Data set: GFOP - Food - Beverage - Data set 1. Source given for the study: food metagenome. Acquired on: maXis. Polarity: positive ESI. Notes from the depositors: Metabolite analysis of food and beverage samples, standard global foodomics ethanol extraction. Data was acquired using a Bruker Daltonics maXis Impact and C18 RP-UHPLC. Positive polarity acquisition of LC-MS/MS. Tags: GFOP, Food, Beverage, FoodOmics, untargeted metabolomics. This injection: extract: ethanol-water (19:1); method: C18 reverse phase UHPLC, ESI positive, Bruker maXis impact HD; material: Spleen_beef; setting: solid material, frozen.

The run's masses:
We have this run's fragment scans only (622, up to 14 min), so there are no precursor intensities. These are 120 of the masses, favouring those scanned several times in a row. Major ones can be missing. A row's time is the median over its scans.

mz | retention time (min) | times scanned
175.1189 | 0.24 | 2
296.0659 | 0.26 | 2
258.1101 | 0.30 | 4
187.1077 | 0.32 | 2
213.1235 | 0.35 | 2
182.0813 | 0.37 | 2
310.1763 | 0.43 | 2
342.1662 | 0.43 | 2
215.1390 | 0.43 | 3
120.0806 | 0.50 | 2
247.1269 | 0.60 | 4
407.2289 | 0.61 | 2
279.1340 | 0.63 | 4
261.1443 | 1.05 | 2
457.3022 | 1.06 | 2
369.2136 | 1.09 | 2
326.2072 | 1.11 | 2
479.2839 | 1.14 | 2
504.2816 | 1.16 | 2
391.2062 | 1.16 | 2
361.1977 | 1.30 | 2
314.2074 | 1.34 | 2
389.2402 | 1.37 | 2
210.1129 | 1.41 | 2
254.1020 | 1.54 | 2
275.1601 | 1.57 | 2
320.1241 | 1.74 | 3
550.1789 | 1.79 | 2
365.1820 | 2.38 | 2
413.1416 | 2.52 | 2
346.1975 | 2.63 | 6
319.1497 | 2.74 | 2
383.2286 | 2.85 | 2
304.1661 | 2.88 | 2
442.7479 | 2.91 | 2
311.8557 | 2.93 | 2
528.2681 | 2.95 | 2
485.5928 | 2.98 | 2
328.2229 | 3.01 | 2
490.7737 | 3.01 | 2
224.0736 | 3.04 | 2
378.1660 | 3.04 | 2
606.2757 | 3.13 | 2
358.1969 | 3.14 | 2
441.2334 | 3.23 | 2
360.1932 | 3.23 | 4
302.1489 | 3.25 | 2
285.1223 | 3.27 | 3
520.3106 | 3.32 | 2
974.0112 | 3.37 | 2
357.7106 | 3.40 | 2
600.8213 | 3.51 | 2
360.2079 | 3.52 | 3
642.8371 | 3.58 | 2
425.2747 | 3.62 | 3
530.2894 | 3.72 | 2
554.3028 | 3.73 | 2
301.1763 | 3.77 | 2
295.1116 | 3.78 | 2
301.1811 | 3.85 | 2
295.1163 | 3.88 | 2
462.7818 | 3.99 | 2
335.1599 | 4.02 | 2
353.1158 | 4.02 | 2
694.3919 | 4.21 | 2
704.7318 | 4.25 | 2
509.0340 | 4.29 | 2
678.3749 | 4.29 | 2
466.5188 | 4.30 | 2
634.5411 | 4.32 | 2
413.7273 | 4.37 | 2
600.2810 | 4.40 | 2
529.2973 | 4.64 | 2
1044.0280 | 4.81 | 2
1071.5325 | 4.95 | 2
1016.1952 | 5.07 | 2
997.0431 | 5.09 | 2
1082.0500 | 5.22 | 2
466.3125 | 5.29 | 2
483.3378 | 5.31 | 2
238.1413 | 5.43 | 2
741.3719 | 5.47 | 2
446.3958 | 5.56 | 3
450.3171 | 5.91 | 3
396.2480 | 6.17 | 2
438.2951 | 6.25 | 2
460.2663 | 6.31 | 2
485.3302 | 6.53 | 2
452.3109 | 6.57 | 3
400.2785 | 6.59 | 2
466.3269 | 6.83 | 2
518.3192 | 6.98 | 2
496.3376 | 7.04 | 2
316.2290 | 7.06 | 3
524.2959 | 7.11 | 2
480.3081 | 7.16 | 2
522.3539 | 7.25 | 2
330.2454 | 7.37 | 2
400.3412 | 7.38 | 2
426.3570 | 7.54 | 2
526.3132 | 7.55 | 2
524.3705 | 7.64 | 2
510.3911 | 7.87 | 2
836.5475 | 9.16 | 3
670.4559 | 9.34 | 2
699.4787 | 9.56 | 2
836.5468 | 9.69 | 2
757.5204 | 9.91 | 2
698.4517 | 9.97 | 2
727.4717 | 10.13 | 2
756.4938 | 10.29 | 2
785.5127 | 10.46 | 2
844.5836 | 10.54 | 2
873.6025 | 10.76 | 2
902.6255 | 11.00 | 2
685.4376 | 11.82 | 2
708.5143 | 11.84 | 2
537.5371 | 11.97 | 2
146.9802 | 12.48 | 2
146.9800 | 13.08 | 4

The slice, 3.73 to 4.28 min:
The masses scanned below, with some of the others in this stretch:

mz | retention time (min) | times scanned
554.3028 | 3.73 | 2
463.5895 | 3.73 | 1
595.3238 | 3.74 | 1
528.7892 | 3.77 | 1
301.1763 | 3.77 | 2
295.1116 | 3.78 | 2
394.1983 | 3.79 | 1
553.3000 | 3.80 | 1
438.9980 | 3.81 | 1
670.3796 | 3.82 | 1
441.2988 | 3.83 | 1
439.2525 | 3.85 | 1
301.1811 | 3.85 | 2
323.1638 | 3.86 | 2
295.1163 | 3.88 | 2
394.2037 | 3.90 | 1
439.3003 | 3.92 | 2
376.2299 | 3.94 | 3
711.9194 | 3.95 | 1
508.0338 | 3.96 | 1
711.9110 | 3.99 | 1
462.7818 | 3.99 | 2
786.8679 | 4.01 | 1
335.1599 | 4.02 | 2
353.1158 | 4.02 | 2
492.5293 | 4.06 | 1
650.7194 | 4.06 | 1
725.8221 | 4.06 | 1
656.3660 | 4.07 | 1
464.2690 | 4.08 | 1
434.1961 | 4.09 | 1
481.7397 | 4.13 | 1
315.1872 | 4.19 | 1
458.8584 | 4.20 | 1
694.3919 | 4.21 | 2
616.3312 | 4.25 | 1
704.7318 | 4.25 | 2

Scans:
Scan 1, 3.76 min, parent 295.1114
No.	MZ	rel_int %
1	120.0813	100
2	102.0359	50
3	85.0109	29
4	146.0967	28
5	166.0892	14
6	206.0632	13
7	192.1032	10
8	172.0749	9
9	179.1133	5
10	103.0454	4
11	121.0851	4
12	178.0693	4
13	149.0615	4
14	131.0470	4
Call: Ion C14H19N2O3S+, likely [M+H]+ of C14H18N2O3S; structure open.
Peak assignments: m/z 85.0109 C4H5S+; m/z 102.0359 C4H8NS+; m/z 120.0813 C8H10N+; m/z 146.0967 C10H12N+; m/z 172.0749 C11H10NO+; m/z 178.0693 C10H12NS+; m/z 206.0632 C11H12NOS+
Possible structures for C14H18N2O3S [M+H]+ (probability): CC1NC(C(=O)NC(Cc2ccccc2)C(=O)O)CS1 0.20; not listed 0.80

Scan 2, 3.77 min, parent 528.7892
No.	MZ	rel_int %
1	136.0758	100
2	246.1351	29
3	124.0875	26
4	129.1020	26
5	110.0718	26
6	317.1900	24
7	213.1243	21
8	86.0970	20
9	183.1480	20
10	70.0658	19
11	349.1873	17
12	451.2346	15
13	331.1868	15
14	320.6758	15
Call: Fragments with one fitting formula: 86.0970 C5H12N+, 70.0658 C4H8N+. Often a marker: 86.0970 (leucine or isoleucine immonium), 70.0658 (proline immonium); isomers are possible. No confident formula. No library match.

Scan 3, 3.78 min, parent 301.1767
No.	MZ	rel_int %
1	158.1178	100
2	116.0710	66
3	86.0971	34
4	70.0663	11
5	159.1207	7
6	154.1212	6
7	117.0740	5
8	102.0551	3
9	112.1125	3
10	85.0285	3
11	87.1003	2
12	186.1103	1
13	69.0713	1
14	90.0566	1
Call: Ion C14H25N2O5+, likely [M+H]+ of C14H24N2O5; structure open.
Peak assignments: m/z 70.0663 C4H8N+; m/z 86.0971 C5H12N+; m/z 116.0710 C5H10NO2+; m/z 154.1212 C9H16NO+; m/z 158.1178 C8H16NO2+
Possible structures for C14H24N2O5 [M+H]+ (probability): CCC(C)C(NC(=O)C(C)O)C(=O)N1CCCC1C(=O)O (in silico) 0.14; not listed 0.86

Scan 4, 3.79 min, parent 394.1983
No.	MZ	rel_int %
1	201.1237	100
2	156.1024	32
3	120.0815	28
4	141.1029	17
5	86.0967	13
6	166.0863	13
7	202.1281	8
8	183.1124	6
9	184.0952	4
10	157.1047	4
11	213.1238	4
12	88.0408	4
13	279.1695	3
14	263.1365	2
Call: [M+H]+ of C19H27N3O6; a weak lead is Asp-Leu-Phe, CC(C)CC(NC(=O)C(N)CC(=O)O)C(=O)NC(Cc1ccccc1)C(=O)O or something close to it.
Peak assignments: m/z 86.0967 C5H12N+; m/z 120.0815 C8H10N+; m/z 141.1029 C7H13N2O+; m/z 156.1024 C8H14NO2+; m/z 166.0863 C9H12NO2+; m/z 183.1124 C9H15N2O2+; m/z 184.0952 C9H14NO3+; m/z 201.1237 C9H17N2O3+; m/z 213.1238 C10H17N2O3+
Possible structures for C19H27N3O6 [M+H]+ (probability): Asp-Leu-Phe, CC(C)CC(NC(=O)C(N)CC(=O)O)C(=O)NC(Cc1ccccc1)C(=O)O 0.24; Asp-Ile-Phe, CCC(C)C(NC(=O)C(N)CC(=O)O)C(=O)NC(Cc1ccccc1)C(=O)O 0.09; not listed 0.67

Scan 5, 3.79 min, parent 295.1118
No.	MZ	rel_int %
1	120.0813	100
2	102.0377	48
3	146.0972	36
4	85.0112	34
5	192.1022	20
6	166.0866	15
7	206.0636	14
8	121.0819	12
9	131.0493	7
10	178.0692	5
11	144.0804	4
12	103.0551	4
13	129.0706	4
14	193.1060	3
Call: Ion C14H19N2O3S+, likely [M+H]+ of C14H18N2O3S; structure open.
Peak assignments: m/z 85.0112 C4H5S+; m/z 102.0377 C4H8NS+; m/z 103.0551 C8H7+; m/z 120.0813 C8H10N+; m/z 131.0493 C9H7O+; m/z 144.0804 C10H10N+; m/z 146.0972 C10H12N+; m/z 166.0866 C9H12NO2+; m/z 178.0692 C10H12NS+; m/z 192.1022 C11H14NO2+; m/z 206.0636 C11H12NOS+
Possible structures for C14H18N2O3S [M+H]+ (probability): CC1NC(C(=O)NC(Cc2ccccc2)C(=O)O)CS1 0.20; not listed 0.80

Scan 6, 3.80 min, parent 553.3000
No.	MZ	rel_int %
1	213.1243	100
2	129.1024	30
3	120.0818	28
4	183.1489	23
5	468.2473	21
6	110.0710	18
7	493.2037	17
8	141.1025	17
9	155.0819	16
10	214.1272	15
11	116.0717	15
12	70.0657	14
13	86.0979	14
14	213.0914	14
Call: Fragments with one fitting formula: 116.0717 C5H10NO2+, 86.0979 C5H12N+, 70.0657 C4H8N+. No confident formula. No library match.

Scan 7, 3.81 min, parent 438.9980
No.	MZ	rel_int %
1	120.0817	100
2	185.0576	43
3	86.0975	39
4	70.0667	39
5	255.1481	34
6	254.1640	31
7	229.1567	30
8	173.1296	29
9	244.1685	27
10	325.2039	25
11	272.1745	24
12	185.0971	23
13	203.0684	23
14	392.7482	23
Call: Fragments with one fitting formula: 86.0975 C5H12N+. Often a marker: 86.0975 (leucine or isoleucine immonium); isomers are possible. No confident formula. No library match.

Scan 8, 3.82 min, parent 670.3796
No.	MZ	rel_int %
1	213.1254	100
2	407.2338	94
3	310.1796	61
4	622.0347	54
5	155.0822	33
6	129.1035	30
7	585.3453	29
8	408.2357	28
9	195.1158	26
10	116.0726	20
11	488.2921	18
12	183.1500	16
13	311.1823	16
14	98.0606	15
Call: Fragments with one fitting formula: 129.1035 C6H13N2O+. No confident formula. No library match.

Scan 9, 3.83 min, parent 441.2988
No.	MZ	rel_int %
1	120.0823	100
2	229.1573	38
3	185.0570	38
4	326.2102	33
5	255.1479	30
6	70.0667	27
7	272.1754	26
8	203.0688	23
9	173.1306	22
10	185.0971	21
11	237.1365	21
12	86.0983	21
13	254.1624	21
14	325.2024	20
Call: No confident formula. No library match.

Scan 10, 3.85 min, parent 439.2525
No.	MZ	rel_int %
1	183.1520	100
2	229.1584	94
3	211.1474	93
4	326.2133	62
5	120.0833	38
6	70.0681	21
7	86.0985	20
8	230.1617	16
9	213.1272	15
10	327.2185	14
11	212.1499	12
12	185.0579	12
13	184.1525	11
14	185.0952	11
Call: Ion formula probably C21H35N4O6+. Another ion of the same compound would help confirm this.
Peak assignments: m/z 185.0952 C13H13O+; m/z 211.1474 C16H19+; m/z 213.1272 C15H17O+; m/z 229.1584 C16H21O+

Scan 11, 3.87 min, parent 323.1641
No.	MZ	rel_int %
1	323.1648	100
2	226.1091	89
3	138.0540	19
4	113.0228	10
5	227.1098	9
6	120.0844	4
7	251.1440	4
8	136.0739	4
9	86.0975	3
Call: Tentative formulas, best first: C13H27N2O5S+ 0.16. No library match.

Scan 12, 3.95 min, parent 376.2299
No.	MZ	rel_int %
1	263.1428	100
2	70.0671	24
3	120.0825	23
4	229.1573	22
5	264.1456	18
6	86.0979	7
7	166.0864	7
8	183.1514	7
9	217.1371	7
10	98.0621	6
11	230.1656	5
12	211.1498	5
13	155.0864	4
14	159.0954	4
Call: Ion formula probably C17H34N3O4S+. A better scan would help confirm this.
Peak assignments: m/z 120.0825 C5H14NS+; m/z 155.0864 C12H11+; m/z 166.0864 C9H12NO2+; m/z 217.1371 C10H21N2OS+; m/z 229.1573 C16H21O+; m/z 230.1656 C14H20N3+; m/z 263.1428 C11H23N2O3S+

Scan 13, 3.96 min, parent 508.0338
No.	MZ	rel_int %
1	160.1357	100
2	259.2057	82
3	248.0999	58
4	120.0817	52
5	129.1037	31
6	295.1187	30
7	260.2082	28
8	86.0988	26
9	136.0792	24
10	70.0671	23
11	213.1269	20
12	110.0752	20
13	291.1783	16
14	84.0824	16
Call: No confident formula. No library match.

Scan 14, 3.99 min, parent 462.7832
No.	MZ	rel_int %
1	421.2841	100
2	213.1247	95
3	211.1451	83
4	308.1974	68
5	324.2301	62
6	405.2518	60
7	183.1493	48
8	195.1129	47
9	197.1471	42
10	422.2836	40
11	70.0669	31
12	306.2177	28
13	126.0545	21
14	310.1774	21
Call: No confident formula. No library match.

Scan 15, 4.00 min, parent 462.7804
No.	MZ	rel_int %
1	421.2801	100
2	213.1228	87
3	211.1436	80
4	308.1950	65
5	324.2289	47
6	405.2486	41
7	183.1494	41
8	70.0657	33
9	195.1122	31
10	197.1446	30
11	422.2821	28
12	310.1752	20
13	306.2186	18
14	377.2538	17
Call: Fragments with one fitting formula: 70.0657 C4H8N+. Often a marker: 70.0657 (proline immonium); isomers are possible. No confident formula. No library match.

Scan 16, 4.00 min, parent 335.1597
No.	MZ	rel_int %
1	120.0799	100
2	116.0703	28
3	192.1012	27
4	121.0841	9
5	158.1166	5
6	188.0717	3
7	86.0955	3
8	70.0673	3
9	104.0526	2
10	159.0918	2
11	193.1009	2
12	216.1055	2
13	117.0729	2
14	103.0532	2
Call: Ion C17H23N2O5+, likely [M+H]+ of C17H22N2O5; structure open.
Peak assignments: m/z 116.0703 C5H10NO2+; m/z 120.0799 C8H10N+; m/z 158.1166 C8H16NO2+; m/z 192.1012 C11H14NO2+
Possible structures for C17H22N2O5 [M+H]+ (probability): CC(O)C(=O)NC(Cc1ccccc1)C(=O)N1CCCC1C(=O)O (in silico) 0.11; not listed 0.89

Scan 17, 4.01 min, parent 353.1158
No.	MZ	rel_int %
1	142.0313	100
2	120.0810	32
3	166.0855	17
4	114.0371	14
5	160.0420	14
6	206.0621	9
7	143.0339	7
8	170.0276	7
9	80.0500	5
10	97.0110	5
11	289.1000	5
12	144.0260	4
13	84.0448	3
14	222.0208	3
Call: Ion C16H21N2O5S+, likely [M+H]+ of C16H20N2O5S; structure open.
Peak assignments: m/z 80.0500 C5H6N+; m/z 97.0110 C5H5S+; m/z 114.0371 C5H8NS+; m/z 120.0810 C8H10N+; m/z 142.0313 C6H8NOS+; m/z 160.0420 C6H10NO2S+; m/z 166.0855 C9H12NO2+; m/z 170.0276 C7H8NO2S+; m/z 206.0621 C11H12NOS+; m/z 289.1000 C15H17N2O2S+

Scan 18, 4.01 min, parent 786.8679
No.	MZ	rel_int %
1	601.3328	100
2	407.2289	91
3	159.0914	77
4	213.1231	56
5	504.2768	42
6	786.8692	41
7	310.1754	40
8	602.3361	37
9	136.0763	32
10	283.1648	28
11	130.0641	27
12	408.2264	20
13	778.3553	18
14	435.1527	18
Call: No confident formula. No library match.

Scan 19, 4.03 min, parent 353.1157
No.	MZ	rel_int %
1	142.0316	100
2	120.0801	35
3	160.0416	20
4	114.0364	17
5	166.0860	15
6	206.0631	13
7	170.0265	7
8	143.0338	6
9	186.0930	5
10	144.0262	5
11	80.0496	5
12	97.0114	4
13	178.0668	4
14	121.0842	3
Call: Ion C16H21N2O5S+, likely [M+H]+ of C16H20N2O5S; structure open. Likely class: Carboxylic acids and derivatives.
Peak assignments: m/z 80.0496 C5H6N+; m/z 97.0114 C5H5S+; m/z 114.0364 C5H8NS+; m/z 120.0801 C8H10N+; m/z 142.0316 C6H8NOS+; m/z 160.0416 C6H10NO2S+; m/z 166.0860 C9H12NO2+; m/z 170.0265 C7H8NO2S+; m/z 178.0668 C10H12NS+; m/z 186.0930 C9H16NOS+; m/z 206.0631 C11H12NOS+

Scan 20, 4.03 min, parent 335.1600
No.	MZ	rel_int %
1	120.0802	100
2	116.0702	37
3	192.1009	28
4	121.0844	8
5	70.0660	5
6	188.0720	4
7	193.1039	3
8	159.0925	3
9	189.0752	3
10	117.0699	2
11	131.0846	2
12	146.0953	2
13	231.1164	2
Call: Ion C17H23N2O5+, likely [M+H]+ of C17H22N2O5; structure open.
Peak assignments: m/z 70.0660 C4H8N+; m/z 116.0702 C5H10NO2+; m/z 120.0802 C8H10N+; m/z 192.1009 C11H14NO2+
Possible structures for C17H22N2O5 [M+H]+ (probability): CC(O)C(=O)NC(Cc1ccccc1)C(=O)N1CCCC1C(=O)O (in silico) 0.22; not listed 0.78

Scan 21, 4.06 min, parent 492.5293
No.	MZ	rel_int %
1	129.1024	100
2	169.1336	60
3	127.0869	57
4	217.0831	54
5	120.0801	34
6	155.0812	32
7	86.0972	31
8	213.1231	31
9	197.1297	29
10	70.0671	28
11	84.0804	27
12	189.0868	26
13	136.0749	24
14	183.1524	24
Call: Fragments with one fitting formula: 86.0972 C5H12N+, 84.0804 C5H10N+. Often a marker: 86.0972 (leucine or isoleucine immonium), 84.0804 (lysine or pipecolate immonium); isomers are possible. No confident formula. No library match.

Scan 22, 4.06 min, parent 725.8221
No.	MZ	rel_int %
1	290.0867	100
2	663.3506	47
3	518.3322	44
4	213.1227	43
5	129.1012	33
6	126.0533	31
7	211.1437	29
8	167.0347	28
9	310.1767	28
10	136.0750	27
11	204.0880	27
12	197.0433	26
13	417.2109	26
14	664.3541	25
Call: No confident formula. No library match.

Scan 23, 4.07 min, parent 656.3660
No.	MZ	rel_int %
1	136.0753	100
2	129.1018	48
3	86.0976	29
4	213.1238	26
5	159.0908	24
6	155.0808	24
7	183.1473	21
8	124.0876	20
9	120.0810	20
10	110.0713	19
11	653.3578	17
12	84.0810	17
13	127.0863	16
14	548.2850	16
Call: Fragments with one fitting formula: 120.0810 C8H10N+, 86.0976 C5H12N+, 84.0810 C5H10N+. Often a marker: 120.0810 (phenylalanine immonium), 86.0976 (leucine or isoleucine immonium), 84.0810 (lysine or pipecolate immonium); isomers are possible. No confident formula. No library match.

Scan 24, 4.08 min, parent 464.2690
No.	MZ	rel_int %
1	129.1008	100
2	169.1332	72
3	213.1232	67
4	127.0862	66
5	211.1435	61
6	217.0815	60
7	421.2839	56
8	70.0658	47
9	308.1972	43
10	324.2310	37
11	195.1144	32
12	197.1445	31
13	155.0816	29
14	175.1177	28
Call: Fragments with one fitting formula: 70.0658 C4H8N+. Often a marker: 70.0658 (proline immonium); isomers are possible. No confident formula. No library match.

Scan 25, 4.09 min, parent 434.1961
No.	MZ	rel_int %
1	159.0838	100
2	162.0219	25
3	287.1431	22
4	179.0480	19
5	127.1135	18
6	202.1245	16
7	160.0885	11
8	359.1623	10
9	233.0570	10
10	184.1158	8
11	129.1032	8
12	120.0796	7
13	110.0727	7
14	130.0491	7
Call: Ion C18H32N3O7S+, likely [M+H]+ of C18H31N3O7S; structure open. Likely class: Carboxylic acids and derivatives.
Peak assignments: m/z 120.0796 C8H10N+; m/z 129.1032 C6H13N2O+; m/z 130.0491 C5H8NO3+; m/z 159.0838 C8H15OS+; m/z 162.0219 C5H8NO3S+; m/z 184.1158 C10H18NS+; m/z 202.1245 C10H20NOS+; m/z 287.1431 C13H23N2O3S+; m/z 359.1623 C16H27N2O5S+
Possible structures for C18H31N3O7S [M+H]+ (probability): CCCCCC(=O)CCSCC(NC(=O)CCC(N)C(=O)O)C(=O)NCC(=O)O (in silico) 0.21; not listed 0.79

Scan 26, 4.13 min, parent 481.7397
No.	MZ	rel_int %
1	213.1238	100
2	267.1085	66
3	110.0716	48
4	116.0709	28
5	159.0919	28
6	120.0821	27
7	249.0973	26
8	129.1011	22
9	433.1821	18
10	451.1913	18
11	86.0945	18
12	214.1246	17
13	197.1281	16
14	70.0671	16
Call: Fragments with one fitting formula: 116.0709 C5H10NO2+. No confident formula. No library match.

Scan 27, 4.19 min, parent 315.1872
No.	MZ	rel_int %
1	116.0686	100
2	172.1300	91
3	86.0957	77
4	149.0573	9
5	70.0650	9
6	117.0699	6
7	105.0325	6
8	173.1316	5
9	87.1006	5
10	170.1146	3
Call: Fragments with one fitting formula: 86.0957 C5H12N+, 70.0650 C4H8N+. Often a marker: 86.0957 (leucine or isoleucine immonium); isomers are possible. No confident formula. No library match.

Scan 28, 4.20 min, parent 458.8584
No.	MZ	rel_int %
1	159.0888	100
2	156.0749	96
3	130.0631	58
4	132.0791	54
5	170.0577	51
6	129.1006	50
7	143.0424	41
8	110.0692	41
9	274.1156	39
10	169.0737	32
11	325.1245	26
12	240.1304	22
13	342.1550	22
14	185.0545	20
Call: No confident formula. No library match.

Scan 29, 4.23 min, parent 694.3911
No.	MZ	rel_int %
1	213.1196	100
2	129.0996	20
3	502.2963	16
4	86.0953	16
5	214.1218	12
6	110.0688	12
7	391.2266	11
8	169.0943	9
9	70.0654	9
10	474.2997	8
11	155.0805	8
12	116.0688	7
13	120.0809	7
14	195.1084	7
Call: Fragments with one fitting formula: 120.0809 C8H10N+, 116.0688 C5H10NO2+, 86.0953 C5H12N+, 70.0654 C4H8N+. Often a marker: 86.0953 (leucine or isoleucine immonium); isomers are possible. No confident formula. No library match.

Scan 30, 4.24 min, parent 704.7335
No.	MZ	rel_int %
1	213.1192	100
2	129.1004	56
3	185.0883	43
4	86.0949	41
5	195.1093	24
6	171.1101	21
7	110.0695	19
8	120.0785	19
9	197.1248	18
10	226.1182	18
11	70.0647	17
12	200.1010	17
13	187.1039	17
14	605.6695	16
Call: Fragments with one fitting formula: 86.0949 C5H12N+, 70.0647 C4H8N+. Often a marker: 86.0949 (leucine or isoleucine immonium), 70.0647 (proline immonium); isomers are possible. No confident formula. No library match.

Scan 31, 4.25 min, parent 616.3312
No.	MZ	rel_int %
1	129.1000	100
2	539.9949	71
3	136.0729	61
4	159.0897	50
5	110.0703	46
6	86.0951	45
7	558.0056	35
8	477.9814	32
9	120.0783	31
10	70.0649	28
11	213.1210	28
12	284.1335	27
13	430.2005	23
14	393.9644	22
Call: Fragments with one fitting formula: 86.0951 C5H12N+, 70.0649 C4H8N+. Often a marker: 86.0951 (leucine or isoleucine immonium), 70.0649 (proline immonium); isomers are possible. No confident formula. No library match.

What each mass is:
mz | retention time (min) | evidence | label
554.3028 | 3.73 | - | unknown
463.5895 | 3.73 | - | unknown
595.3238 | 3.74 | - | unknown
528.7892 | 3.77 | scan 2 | unknown
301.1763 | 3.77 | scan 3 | probably C14H24N2O5 [M+H]+
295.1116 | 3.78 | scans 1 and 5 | probably C14H18N2O3S [M+H]+
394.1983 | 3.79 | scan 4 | tentatively Asp-Leu-Phe or an isomer, C19H27N3O6 [M+H]+
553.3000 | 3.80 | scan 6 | unknown
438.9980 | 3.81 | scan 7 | unknown
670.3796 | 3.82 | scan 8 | unknown
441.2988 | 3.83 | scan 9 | unknown
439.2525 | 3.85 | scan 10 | tentatively C21H35N4O6+
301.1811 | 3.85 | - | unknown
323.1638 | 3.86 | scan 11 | unknown
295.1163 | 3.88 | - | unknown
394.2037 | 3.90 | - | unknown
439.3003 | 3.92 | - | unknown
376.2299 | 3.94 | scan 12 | tentatively C17H34N3O4S+
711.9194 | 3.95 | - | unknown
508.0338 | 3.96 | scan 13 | unknown
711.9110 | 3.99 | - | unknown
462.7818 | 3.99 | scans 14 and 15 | unknown
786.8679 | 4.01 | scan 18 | unknown
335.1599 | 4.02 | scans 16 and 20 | probably C17H22N2O5 [M+H]+
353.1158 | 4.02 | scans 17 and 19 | probably C16H20N2O5S [M+H]+
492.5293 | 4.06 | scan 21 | unknown
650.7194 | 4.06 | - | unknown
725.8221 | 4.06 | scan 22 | unknown
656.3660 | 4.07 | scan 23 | unknown
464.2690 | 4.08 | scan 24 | unknown
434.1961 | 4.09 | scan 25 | probably C18H31N3O7S [M+H]+
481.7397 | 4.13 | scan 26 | unknown
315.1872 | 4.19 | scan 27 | unknown
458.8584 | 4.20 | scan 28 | unknown
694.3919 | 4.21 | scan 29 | unknown
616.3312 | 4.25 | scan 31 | unknown
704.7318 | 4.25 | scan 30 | unknown